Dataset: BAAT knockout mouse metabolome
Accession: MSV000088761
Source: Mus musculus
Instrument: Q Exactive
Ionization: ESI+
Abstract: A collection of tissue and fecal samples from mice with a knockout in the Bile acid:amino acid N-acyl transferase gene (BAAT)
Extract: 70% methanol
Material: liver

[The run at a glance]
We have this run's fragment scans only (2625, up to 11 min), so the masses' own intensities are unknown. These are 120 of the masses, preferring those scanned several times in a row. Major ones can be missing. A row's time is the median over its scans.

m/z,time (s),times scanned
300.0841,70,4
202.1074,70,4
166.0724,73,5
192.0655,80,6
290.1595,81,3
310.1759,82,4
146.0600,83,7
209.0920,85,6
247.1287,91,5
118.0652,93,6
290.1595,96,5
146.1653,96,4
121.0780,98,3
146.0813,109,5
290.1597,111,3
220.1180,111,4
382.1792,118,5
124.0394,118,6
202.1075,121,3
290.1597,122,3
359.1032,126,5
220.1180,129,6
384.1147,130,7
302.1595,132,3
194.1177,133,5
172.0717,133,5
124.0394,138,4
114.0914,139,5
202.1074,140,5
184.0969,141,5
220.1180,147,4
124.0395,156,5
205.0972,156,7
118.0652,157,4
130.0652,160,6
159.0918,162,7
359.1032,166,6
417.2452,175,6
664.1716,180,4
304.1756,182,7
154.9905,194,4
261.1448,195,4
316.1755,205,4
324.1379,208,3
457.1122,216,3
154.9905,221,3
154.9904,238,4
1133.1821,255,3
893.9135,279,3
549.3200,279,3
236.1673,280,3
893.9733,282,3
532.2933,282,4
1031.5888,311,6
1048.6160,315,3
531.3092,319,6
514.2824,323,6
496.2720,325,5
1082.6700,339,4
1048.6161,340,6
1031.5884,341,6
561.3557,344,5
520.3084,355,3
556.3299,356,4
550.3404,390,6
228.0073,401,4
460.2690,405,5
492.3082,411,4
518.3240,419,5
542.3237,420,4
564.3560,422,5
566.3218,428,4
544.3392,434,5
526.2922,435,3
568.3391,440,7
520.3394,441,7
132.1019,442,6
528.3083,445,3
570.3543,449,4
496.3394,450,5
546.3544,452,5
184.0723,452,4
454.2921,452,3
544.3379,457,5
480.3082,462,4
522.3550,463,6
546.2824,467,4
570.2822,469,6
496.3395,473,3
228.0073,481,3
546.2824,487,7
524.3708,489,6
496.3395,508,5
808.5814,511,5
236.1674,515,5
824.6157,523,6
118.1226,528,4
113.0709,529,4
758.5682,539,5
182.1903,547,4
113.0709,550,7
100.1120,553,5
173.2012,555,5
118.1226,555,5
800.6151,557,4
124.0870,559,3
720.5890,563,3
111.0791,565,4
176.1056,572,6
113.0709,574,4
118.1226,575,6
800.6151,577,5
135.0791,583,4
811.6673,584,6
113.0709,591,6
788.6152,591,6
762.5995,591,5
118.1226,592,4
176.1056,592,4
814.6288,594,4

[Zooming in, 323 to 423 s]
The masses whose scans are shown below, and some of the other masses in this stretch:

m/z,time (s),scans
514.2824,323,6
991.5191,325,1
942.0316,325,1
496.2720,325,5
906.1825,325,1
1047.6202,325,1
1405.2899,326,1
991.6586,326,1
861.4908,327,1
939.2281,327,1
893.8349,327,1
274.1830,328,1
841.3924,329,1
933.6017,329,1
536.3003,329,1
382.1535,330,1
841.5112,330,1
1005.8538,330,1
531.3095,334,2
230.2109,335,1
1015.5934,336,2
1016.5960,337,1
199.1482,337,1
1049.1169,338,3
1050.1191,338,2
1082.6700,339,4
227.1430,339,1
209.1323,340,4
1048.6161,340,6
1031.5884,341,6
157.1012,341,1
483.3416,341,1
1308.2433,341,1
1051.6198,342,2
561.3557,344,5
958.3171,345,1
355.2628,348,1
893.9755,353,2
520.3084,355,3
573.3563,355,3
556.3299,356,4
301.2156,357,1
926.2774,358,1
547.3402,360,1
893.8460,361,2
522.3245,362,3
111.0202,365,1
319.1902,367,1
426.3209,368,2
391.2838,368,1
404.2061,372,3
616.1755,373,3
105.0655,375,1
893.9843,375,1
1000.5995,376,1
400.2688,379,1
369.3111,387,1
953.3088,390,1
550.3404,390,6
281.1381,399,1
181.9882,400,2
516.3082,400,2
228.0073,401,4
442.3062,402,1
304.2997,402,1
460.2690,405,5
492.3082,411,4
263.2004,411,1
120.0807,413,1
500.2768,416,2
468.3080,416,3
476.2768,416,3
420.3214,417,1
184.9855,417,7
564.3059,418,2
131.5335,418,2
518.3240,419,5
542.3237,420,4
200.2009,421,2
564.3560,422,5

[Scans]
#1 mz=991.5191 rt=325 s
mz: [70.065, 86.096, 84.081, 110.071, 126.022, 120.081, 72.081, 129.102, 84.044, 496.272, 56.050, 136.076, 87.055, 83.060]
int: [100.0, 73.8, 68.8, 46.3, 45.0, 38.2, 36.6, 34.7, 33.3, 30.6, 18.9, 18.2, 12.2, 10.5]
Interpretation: By mass alone: 136.076 C8H10NO+, 129.102 C6H13N2O+, 120.081 C8H10N+, 110.071 C5H8N3+, 87.055 C3H7N2O+, 86.096 C5H12N+, 84.081 C5H10N+, 84.044 C4H6NO+, 83.060 C4H7N2+, 72.081 C4H10N+, 70.065 C4H8N+, 56.050 C3H6N+. Often a marker: 136.076 (tyrosine immonium), 120.081 (phenylalanine immonium), 110.071 (histidine immonium); isomers are possible. Formula: undetermined. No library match.

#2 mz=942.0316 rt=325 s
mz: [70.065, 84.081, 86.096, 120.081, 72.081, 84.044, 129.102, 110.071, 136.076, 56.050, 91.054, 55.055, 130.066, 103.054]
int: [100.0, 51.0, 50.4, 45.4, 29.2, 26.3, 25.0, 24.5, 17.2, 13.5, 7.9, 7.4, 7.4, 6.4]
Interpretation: By mass alone: 136.076 C8H10NO+, 130.066 C9H8N+, 129.102 C6H13N2O+, 120.081 C8H10N+, 110.071 C5H8N3+, 103.054 C8H7+, 91.054 C7H7+, 86.096 C5H12N+, 84.081 C5H10N+, 84.044 C4H6NO+, 72.081 C4H10N+, 70.065 C4H8N+, 56.050 C3H6N+, 55.055 C4H7+. Often a marker: 136.076 (tyrosine immonium), 120.081 (phenylalanine immonium), 110.071 (histidine immonium); isomers are possible. Formula: undetermined. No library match.

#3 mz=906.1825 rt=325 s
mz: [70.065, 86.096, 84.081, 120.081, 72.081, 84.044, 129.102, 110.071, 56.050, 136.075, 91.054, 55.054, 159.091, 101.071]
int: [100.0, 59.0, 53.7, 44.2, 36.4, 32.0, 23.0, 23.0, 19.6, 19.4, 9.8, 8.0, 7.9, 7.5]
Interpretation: By mass alone: 159.091 C10H11N2+, 136.075 C8H10NO+, 129.102 C6H13N2O+, 120.081 C8H10N+, 110.071 C5H8N3+, 101.071 C4H9N2O+, 91.054 C7H7+, 86.096 C5H12N+, 84.081 C5H10N+, 84.044 C4H6NO+, 72.081 C4H10N+, 70.065 C4H8N+, 56.050 C3H6N+, 55.054 C4H7+. Often a marker: 136.075 (tyrosine immonium), 120.081 (phenylalanine immonium), 110.071 (histidine immonium); isomers are possible. Formula: undetermined. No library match.

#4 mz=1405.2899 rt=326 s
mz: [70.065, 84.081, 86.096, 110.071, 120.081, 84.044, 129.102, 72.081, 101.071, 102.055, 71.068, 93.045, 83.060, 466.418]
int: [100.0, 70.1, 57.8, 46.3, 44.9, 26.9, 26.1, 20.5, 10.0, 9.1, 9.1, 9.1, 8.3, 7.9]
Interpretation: By mass alone: 129.102 C6H13N2O+, 120.081 C8H10N+, 110.071 C5H8N3+, 102.055 C4H8NO2+, 101.071 C4H9N2O+, 93.045 C5H5N2+, 86.096 C5H12N+, 84.081 C5H10N+, 84.044 C4H6NO+, 83.060 C4H7N2+, 72.081 C4H10N+, 70.065 C4H8N+. Often a marker: 120.081 (phenylalanine immonium), 110.071 (histidine immonium), 86.096 (leucine or isoleucine immonium); isomers are possible. Formula: undetermined. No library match.

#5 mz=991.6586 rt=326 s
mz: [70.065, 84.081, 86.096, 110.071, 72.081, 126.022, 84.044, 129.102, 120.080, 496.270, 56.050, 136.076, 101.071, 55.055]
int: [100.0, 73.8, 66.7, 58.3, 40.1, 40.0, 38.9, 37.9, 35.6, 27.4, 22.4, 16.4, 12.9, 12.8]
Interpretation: By mass alone: 129.102 C6H13N2O+, 120.080 C8H10N+, 110.071 C5H8N3+, 101.071 C4H9N2O+, 86.096 C5H12N+, 84.081 C5H10N+, 84.044 C4H6NO+, 72.081 C4H10N+, 70.065 C4H8N+, 56.050 C3H6N+, 55.055 C4H7+. Often a marker: 120.080 (phenylalanine immonium), 110.071 (histidine immonium), 86.096 (leucine or isoleucine immonium); isomers are possible. Formula: undetermined. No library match.

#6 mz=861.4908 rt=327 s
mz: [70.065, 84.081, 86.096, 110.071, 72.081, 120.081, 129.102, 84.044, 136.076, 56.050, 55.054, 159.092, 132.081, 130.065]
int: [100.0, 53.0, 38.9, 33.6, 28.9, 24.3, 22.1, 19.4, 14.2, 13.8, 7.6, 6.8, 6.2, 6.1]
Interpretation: By mass alone: 136.076 C8H10NO+, 132.081 C9H10N+, 130.065 C9H8N+, 129.102 C6H13N2O+, 120.081 C8H10N+, 110.071 C5H8N3+, 86.096 C5H12N+, 84.081 C5H10N+, 84.044 C4H6NO+, 72.081 C4H10N+, 70.065 C4H8N+, 56.050 C3H6N+, 55.054 C4H7+. Often a marker: 120.081 (phenylalanine immonium), 110.071 (histidine immonium), 86.096 (leucine or isoleucine immonium); isomers are possible. Formula: undetermined. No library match.

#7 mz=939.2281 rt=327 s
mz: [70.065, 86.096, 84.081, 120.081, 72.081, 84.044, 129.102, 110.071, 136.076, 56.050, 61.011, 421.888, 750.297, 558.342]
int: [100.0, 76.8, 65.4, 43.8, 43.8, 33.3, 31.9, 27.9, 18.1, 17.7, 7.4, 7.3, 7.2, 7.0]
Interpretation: By mass alone: 136.076 C8H10NO+, 129.102 C6H13N2O+, 120.081 C8H10N+, 110.071 C5H8N3+, 86.096 C5H12N+, 84.081 C5H10N+, 84.044 C4H6NO+, 72.081 C4H10N+, 70.065 C4H8N+, 56.050 C3H6N+. Often a marker: 136.076 (tyrosine immonium), 120.081 (phenylalanine immonium), 110.071 (histidine immonium); isomers are possible. Formula: undetermined. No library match.

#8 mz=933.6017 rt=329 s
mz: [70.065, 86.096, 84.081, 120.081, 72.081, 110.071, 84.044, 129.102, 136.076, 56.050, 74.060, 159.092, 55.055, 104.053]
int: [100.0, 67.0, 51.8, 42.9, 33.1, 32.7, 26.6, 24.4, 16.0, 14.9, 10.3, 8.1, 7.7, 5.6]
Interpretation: By mass alone: 159.092 C10H11N2+, 136.076 C8H10NO+, 129.102 C6H13N2O+, 120.081 C8H10N+, 110.071 C5H8N3+, 86.096 C5H12N+, 84.081 C5H10N+, 84.044 C4H6NO+, 74.060 C3H8NO+, 72.081 C4H10N+, 70.065 C4H8N+, 56.050 C3H6N+, 55.055 C4H7+. Often a marker: 136.076 (tyrosine immonium), 120.081 (phenylalanine immonium), 110.071 (histidine immonium); isomers are possible. Formula: undetermined. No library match.

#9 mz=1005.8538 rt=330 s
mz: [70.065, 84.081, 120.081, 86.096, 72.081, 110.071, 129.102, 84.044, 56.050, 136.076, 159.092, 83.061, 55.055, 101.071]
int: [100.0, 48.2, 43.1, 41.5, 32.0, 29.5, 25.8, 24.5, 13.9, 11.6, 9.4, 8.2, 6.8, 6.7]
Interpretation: By mass alone: 159.092 C10H11N2+, 136.076 C8H10NO+, 129.102 C6H13N2O+, 120.081 C8H10N+, 110.071 C5H8N3+, 101.071 C4H9N2O+, 86.096 C5H12N+, 84.081 C5H10N+, 84.044 C4H6NO+, 83.061 C4H7N2+, 72.081 C4H10N+, 70.065 C4H8N+, 56.050 C3H6N+, 55.055 C4H7+. Often a marker: 120.081 (phenylalanine immonium), 110.071 (histidine immonium), 86.096 (leucine or isoleucine immonium); isomers are possible. Formula: undetermined. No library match.

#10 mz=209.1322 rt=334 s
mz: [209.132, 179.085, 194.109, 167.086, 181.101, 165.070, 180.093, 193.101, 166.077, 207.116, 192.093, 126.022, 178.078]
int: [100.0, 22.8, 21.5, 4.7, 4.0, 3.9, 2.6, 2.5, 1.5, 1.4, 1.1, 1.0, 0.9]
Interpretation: Composition C16H17+; not identified further. Confidence 0.99.
Peak assignments:
- m/z 165.070 C13H9+ loss of C3H8
- m/z 167.086 C13H11+ loss of C3H6
- m/z 179.085 C14H11+ loss of C2H6
- m/z 180.093 C14H12+•
- m/z 181.101 C14H13+ loss of C2H4
- m/z 193.101 C15H13+ loss of CH4
- m/z 194.109 C15H14+•
- m/z 209.132 precursor

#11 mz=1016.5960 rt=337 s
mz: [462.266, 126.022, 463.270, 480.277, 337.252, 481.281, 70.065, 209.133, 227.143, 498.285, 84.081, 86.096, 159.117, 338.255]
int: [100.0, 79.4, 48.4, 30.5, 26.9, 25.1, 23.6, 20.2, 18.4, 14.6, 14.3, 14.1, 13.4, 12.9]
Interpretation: By mass alone: 159.117 C12H15+, 86.096 C5H12N+, 84.081 C5H10N+, 70.065 C4H8N+. Often a marker: 70.065 (proline immonium); isomers are possible. Formula: undetermined. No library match.

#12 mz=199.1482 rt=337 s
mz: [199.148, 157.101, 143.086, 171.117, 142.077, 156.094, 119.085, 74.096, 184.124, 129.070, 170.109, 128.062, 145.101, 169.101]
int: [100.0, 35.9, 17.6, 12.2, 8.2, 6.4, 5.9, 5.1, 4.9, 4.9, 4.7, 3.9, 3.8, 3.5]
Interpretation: Composition C15H19+; not identified further. Confidence 1.00.
Peak assignments:
- m/z 119.085 C9H11+ loss of C6H8
- m/z 128.062 C10H8+•
- m/z 129.070 C10H9+ loss of C5H10
- m/z 142.077 C11H10+•
- m/z 143.086 C11H11+ loss of C4H8
- m/z 145.101 C11H13+ loss of C4H6
- m/z 156.094 C12H12+•
- m/z 157.101 C12H13+ loss of C3H6
- m/z 169.101 C13H13+ loss of C2H6
- m/z 170.109 C13H14+•
- m/z 171.117 C13H15+ loss of C2H4
- m/z 184.124 C14H16+•
- m/z 199.148 precursor

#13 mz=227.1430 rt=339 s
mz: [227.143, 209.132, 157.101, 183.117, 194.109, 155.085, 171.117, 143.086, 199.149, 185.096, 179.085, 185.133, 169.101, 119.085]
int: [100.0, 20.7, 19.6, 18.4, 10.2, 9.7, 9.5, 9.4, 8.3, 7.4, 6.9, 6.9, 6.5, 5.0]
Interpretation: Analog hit: Dehydrocostus lactone | C=C1C(=O)OC2C1CCC(=C)C1CCC(=C)C12 | [M+H-H2O]+ | delta +14.0157 | +CH2. (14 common, 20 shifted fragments) That gives C16H19O+. Most simply one more CH2 (methylated form or homolog), position undetermined. Treat the relationship as a lead only.
Peak assignments:
- m/z 119.085 C9H11+ loss of C7H8O
- m/z 143.086 C11H11+ loss of C5H8O
- m/z 155.085 C12H11+ loss of C4H8O
- m/z 157.101 C12H13+ loss of C4H6O
- m/z 169.101 C13H13+ loss of C3H6O
- m/z 171.117 C13H15+ loss of C3H4O
- m/z 179.085 C14H11+
- m/z 183.117 C14H15+ loss of C2H4O
- m/z 185.096 C13H13O+ loss of C3H6
- m/z 185.133 C14H17+ loss of C2H2O
- m/z 194.109 C15H14+•
- m/z 199.149 C15H19+ loss of CO
- m/z 209.132 C16H17+ loss of H2O
- m/z 227.143 precursor

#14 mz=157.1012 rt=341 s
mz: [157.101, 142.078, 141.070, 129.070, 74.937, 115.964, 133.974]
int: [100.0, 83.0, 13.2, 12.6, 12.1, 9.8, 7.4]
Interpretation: Composition C12H13+; not identified further. A better scan would help confirm this. Confidence 0.98.
Peak assignments:
- m/z 129.070 C10H9+ loss of C2H4
- m/z 141.070 C11H9+ loss of CH4
- m/z 142.078 C11H10+•
- m/z 157.101 precursor

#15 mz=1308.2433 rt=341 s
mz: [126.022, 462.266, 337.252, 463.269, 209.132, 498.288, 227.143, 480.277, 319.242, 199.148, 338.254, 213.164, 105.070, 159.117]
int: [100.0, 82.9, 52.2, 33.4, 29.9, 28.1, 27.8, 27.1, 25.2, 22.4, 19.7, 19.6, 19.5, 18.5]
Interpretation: By mass alone: 159.117 C12H15+, 105.070 C8H9+. Formula: undetermined. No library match.

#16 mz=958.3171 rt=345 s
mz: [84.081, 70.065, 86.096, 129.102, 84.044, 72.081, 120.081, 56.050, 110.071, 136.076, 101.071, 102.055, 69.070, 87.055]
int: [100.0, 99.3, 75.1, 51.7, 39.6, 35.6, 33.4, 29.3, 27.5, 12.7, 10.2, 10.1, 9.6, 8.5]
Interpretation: By mass alone: 136.076 C8H10NO+, 129.102 C6H13N2O+, 120.081 C8H10N+, 110.071 C5H8N3+, 102.055 C4H8NO2+, 101.071 C4H9N2O+, 87.055 C3H7N2O+, 86.096 C5H12N+, 84.081 C5H10N+, 84.044 C4H6NO+, 72.081 C4H10N+, 70.065 C4H8N+, 69.070 C5H9+, 56.050 C3H6N+. Often a marker: 120.081 (phenylalanine immonium), 110.071 (histidine immonium), 86.096 (leucine or isoleucine immonium); isomers are possible. Formula: undetermined. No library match.

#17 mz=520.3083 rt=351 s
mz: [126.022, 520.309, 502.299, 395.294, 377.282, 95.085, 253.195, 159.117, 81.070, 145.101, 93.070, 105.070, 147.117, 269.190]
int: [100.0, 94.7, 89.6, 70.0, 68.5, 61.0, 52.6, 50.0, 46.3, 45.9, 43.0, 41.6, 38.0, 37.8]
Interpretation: Formula only (level 4): ion C29H46NO5S+; adduct uncertain.
Peak assignments:
- m/z 81.070 C6H9+
- m/z 93.070 C7H9+
- m/z 95.085 C7H11+
- m/z 105.070 C8H9+
- m/z 126.022 C2H8NO3S+
- m/z 145.101 C11H13+
- m/z 147.117 C11H15+
- m/z 159.117 C12H15+
- m/z 253.195 C19H25+
- m/z 269.190 C19H25O+
- m/z 395.294 C27H39O2+ loss of C2H7NO3S
- m/z 502.299 C29H44NO4S+ loss of H2O
- m/z 520.309 precursor

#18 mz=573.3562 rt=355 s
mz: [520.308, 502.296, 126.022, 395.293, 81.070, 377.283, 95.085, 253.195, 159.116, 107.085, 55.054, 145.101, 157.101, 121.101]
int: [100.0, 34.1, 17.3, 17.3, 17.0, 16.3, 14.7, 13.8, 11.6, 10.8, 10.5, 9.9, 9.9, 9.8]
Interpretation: C29H53N2O7S+; most likely C29H49NO7S as [M+NH4]+. No structure assigned. Confidence 0.91. Likely class: Steroids and steroid derivatives.
Peak assignments:
- m/z 55.054 C4H7+
- m/z 81.070 C6H9+
- m/z 95.085 C7H11+
- m/z 107.085 C8H11+
- m/z 121.101 C9H13+
- m/z 126.022 C2H8NO3S+
- m/z 145.101 C11H13+
- m/z 157.101 C12H13+
- m/z 159.116 C12H15+
- m/z 253.195 C19H25+
- m/z 502.296 C26H46O7S+•
- m/z 520.308 C29H46NO5S+ loss of 2 H2O + NH3

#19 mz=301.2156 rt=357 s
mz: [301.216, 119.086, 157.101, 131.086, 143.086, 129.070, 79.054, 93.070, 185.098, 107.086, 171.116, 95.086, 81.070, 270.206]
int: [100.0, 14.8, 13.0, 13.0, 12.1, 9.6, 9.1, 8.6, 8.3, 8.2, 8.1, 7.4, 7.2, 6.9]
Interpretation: Composition C20H29O2+; not identified further. Confidence 1.00.
Peak assignments:
- m/z 79.054 C6H7+
- m/z 81.070 C6H9+
- m/z 93.070 C7H9+
- m/z 95.086 C7H11+
- m/z 107.086 C8H11+ loss of C12H18O2
- m/z 119.086 C9H11+ loss of C11H18O2
- m/z 129.070 C10H9+ loss of C10H20O2
- m/z 131.086 C10H11+ loss of C10H18O2
- m/z 143.086 C11H11+ loss of C9H18O2
- m/z 157.101 C12H13+ loss of C8H16O2
- m/z 171.116 C13H15+ loss of C7H14O2
- m/z 301.216 precursor

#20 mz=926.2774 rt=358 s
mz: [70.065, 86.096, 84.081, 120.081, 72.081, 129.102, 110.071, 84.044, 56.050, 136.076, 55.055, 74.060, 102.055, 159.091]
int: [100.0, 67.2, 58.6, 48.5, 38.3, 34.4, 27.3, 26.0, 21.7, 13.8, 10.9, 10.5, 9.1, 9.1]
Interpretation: By mass alone: 159.091 C10H11N2+, 136.076 C8H10NO+, 129.102 C6H13N2O+, 120.081 C8H10N+, 110.071 C5H8N3+, 102.055 C4H8NO2+, 86.096 C5H12N+, 84.081 C5H10N+, 84.044 C4H6NO+, 74.060 C3H8NO+, 72.081 C4H10N+, 70.065 C4H8N+, 56.050 C3H6N+, 55.055 C4H7+. Often a marker: 120.081 (phenylalanine immonium), 110.071 (histidine immonium), 86.096 (leucine or isoleucine immonium); isomers are possible. Formula: undetermined. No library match.

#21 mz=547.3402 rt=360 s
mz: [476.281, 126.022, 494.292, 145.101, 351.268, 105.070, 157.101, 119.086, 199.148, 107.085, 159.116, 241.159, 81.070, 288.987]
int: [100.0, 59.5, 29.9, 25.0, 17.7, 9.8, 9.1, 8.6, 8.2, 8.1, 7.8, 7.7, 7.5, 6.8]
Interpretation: C27H51N2O7S+; most likely C27H47NO7S as [M+NH4]+. No structure assigned. Confidence 0.94. Likely class: Steroids and steroid derivatives.
Peak assignments:
- m/z 81.070 C6H9+
- m/z 105.070 C8H9+
- m/z 107.085 C8H11+
- m/z 119.086 C9H11+
- m/z 126.022 C2H8NO3S+
- m/z 145.101 C11H13+
- m/z 157.101 C12H13+
- m/z 159.116 C12H15+
- m/z 199.148 C15H19+
- m/z 241.159 C17H21O+
- m/z 476.281 C27H42NO4S+
- m/z 494.292 C27H44NO5S+ loss of 2 H2O + NH3
Structure candidates for C27H47NO7S [M+NH4]+, most likely first:
- CC(CCCC(=O)NCCS(=O)(=O)O)C1CCC2C3C(O)CC4CC(O)CCC4(C)C3CC(O)C12C (in silico) 0.12
- CCC12C(O)CC3C(C(O)CC4CC(O)CCC43C)C1CCC2C(C)CCC(=O)NCCS(=O)(=O)O 0.06
- CC(CC(C)C1CCC2C3C(O)CC4CC(O)CCC4(C)C3CC(O)C12C)C(=O)NCCS(=O)(=O)O (in silico) 0.03
- other 0.79

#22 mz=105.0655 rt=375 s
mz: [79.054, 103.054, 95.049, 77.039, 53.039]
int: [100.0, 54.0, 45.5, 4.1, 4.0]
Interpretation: Formula: undetermined. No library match.

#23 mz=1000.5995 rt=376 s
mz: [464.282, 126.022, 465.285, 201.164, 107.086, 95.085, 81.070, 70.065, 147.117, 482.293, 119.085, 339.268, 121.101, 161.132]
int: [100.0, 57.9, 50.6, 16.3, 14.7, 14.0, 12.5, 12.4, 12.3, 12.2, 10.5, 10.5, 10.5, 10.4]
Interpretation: Ion formula probably C52H91N2O12S2+. The selected precursor is its M+1 isotope peak. Confidence 0.57.

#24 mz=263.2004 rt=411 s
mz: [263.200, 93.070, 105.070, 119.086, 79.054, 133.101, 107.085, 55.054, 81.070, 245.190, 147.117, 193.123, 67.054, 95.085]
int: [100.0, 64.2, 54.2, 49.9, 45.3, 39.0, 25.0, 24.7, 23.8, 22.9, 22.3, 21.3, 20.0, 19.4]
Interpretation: Tentatively the lipid FA 17:3;O (C17H28O3, [M+H-H2O]+). Confidence 0.69.
Peak assignments:
- m/z 55.054 C4H7+
- m/z 67.054 C5H7+ loss of C12H20O2
- m/z 79.054 C6H7+ loss of C11H20O2
- m/z 81.070 C6H9+ loss of C11H18O2
- m/z 93.070 C7H9+ loss of C10H18O2
- m/z 95.085 C7H11+ loss of C10H16O2
- m/z 105.070 C8H9+ loss of C9H18O2
- m/z 107.085 C8H11+ loss of C9H16O2
- m/z 119.086 C9H11+ loss of C8H16O2
- m/z 133.101 C10H13+ loss of C7H14O2
- m/z 147.117 C11H15+ loss of C6H12O2
- m/z 193.123 C12H17O2+ loss of C5H10
- m/z 245.190 C17H25O+ loss of H2O
- m/z 263.200 precursor

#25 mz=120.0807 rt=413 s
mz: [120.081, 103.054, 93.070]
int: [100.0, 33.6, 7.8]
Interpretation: Composition C8H10N+; not identified further. A better scan would help confirm this. Confidence 0.98.
Peak assignments:
- m/z 93.070 C7H9+ loss of HCN
- m/z 103.054 C8H7+ loss of NH3
- m/z 120.081 precursor

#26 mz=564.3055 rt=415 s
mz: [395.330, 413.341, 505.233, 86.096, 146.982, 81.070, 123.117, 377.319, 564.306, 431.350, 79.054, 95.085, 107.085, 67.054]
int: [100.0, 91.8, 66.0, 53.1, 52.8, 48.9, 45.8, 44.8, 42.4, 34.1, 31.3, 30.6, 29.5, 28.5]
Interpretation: Likely the lipid LPC 20:5 (C28H48NO7P, [M+Na]+). A better scan would help confirm this. Confidence 0.76.
Peak assignments:
- m/z 67.054 C5H7+
- m/z 79.054 C6H7+
- m/z 81.070 C6H9+
- m/z 86.096 C5H12N+
- m/z 95.085 C7H11+
- m/z 107.085 C8H11+
- m/z 123.117 C9H15+
- m/z 146.982 C2H5NaO4P+
- m/z 431.350 C26H48NaO3+ loss of C2NO4P
- m/z 505.233 C25H39NaO7P+ loss of C3H9N
- m/z 564.306 precursor

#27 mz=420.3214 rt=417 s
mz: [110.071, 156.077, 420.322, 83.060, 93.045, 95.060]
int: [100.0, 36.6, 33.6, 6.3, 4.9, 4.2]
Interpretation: Tentatively the lipid FA 18:1 amide of histidine (C24H41N3O3, [M+H]+). Confidence 0.55.
Peak assignments:
- m/z 83.060 C4H7N2+
- m/z 93.045 C5H5N2+
- m/z 95.060 C5H7N2+
- m/z 110.071 C5H8N3+
- m/z 156.077 C6H10N3O2+
- m/z 420.322 precursor

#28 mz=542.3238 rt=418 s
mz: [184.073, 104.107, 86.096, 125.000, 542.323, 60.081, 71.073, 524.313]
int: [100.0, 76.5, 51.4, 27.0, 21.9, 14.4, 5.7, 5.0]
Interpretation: Elutes with scan 26, and together they fit one molecule, C28H48NO7P, as [M+Na]+ there and [M+H]+ here. lysophosphatidylcholine; LPC 20:5; C28H48NO7P; [M+H]+.
Peak assignments:
- m/z 60.081 C3H10N+
- m/z 86.096 C5H12N+
- m/z 104.107 C5H14NO+
- m/z 125.000 C2H6O4P+
- m/z 184.073 C5H15NO4P+
- m/z 524.313 C28H47NO6P+ loss of H2O
- m/z 542.323 precursor

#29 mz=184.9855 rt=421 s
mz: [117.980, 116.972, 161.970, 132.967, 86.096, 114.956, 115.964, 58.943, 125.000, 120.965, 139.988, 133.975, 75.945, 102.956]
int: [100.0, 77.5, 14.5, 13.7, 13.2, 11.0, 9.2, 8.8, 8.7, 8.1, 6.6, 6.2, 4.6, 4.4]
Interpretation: Reads as inorganic or metal-containing ion. Confidence 0.80.

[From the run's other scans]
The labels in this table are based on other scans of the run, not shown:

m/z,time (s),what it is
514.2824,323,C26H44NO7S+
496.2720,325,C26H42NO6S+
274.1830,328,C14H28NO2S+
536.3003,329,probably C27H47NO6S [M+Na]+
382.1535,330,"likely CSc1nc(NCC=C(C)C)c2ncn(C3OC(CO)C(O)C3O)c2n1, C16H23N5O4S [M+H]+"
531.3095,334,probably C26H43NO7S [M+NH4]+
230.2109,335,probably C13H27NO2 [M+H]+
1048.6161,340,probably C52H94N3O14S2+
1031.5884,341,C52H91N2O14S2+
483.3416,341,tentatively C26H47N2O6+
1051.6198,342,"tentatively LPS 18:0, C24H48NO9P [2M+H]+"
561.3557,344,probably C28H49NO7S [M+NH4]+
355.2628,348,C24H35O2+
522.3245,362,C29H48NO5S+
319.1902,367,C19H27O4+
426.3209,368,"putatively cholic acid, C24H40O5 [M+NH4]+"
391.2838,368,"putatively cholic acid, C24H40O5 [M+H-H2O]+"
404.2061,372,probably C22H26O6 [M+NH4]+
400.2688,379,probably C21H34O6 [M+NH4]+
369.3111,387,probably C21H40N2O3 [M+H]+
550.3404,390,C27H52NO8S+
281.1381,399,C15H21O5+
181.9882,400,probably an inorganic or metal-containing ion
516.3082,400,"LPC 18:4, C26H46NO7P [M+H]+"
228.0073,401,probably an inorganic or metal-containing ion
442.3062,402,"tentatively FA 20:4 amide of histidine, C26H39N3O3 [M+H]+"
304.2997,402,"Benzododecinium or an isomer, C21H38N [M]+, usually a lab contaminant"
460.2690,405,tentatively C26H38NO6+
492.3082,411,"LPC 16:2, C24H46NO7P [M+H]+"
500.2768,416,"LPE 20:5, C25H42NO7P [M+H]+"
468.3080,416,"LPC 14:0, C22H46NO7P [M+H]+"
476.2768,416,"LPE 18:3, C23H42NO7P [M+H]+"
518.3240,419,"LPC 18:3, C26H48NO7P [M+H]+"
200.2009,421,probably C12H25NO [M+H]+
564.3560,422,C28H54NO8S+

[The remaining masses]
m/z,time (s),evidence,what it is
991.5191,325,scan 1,not assigned
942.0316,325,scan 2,not assigned
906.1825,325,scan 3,not assigned
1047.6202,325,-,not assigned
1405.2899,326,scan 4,not assigned
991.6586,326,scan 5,not assigned
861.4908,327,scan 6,not assigned
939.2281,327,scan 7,not assigned
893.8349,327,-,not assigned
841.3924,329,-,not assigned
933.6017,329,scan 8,not assigned
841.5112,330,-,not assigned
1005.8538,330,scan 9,not assigned
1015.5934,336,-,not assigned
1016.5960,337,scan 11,not assigned
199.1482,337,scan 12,C15H19+
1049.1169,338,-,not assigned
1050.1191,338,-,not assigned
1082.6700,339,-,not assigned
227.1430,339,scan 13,C16H19O+
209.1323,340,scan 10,C16H17+
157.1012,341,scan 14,probably C12H13+
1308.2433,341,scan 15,not assigned
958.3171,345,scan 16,not assigned
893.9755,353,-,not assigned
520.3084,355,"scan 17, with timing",probably [M+H-2H2O]+ of the molecule that gives 573.3563 (C29H49NO7S)
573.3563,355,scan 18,probably C29H49NO7S [M+NH4]+
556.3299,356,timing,probably [M+H]+ of the molecule that gives 573.3563 (C29H49NO7S)
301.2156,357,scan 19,C20H29O2+
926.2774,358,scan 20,not assigned
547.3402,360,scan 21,probably C27H47NO7S [M+NH4]+
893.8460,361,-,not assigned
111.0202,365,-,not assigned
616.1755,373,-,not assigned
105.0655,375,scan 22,not assigned
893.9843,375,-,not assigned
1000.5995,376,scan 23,perhaps an isotope peak of C52H91N2O12S2+
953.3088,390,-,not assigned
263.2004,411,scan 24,"tentatively FA 17:3;O, C17H28O3 [M+H-H2O]+"
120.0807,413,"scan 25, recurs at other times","probably C8H10N+ (perhaps background, or a peak's tail)"
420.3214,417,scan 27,"tentatively FA 18:1 amide of histidine, C24H41N3O3 [M+H]+"
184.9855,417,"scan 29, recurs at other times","probably an inorganic or metal-containing ion (perhaps background, or a peak's tail)"
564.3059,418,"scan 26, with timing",probably [M+Na]+ of the molecule that gives 542.3237 (LPC 20:5)
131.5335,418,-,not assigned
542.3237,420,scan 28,"LPC 20:5, C28H48NO7P [M+H]+"

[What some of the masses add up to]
- At 355 s, 3 masses probably come from one molecule, C29H49NO7S: 573.3563 [M+NH4]+, 556.3299 [M+H]+ and 520.3084 [M+H-2H2O]+.
- At 420 s, 2 masses probably come from one molecule, LPC 20:5 (C28H48NO7P): 542.3237 [M+H]+ and 564.3059 [M+Na]+.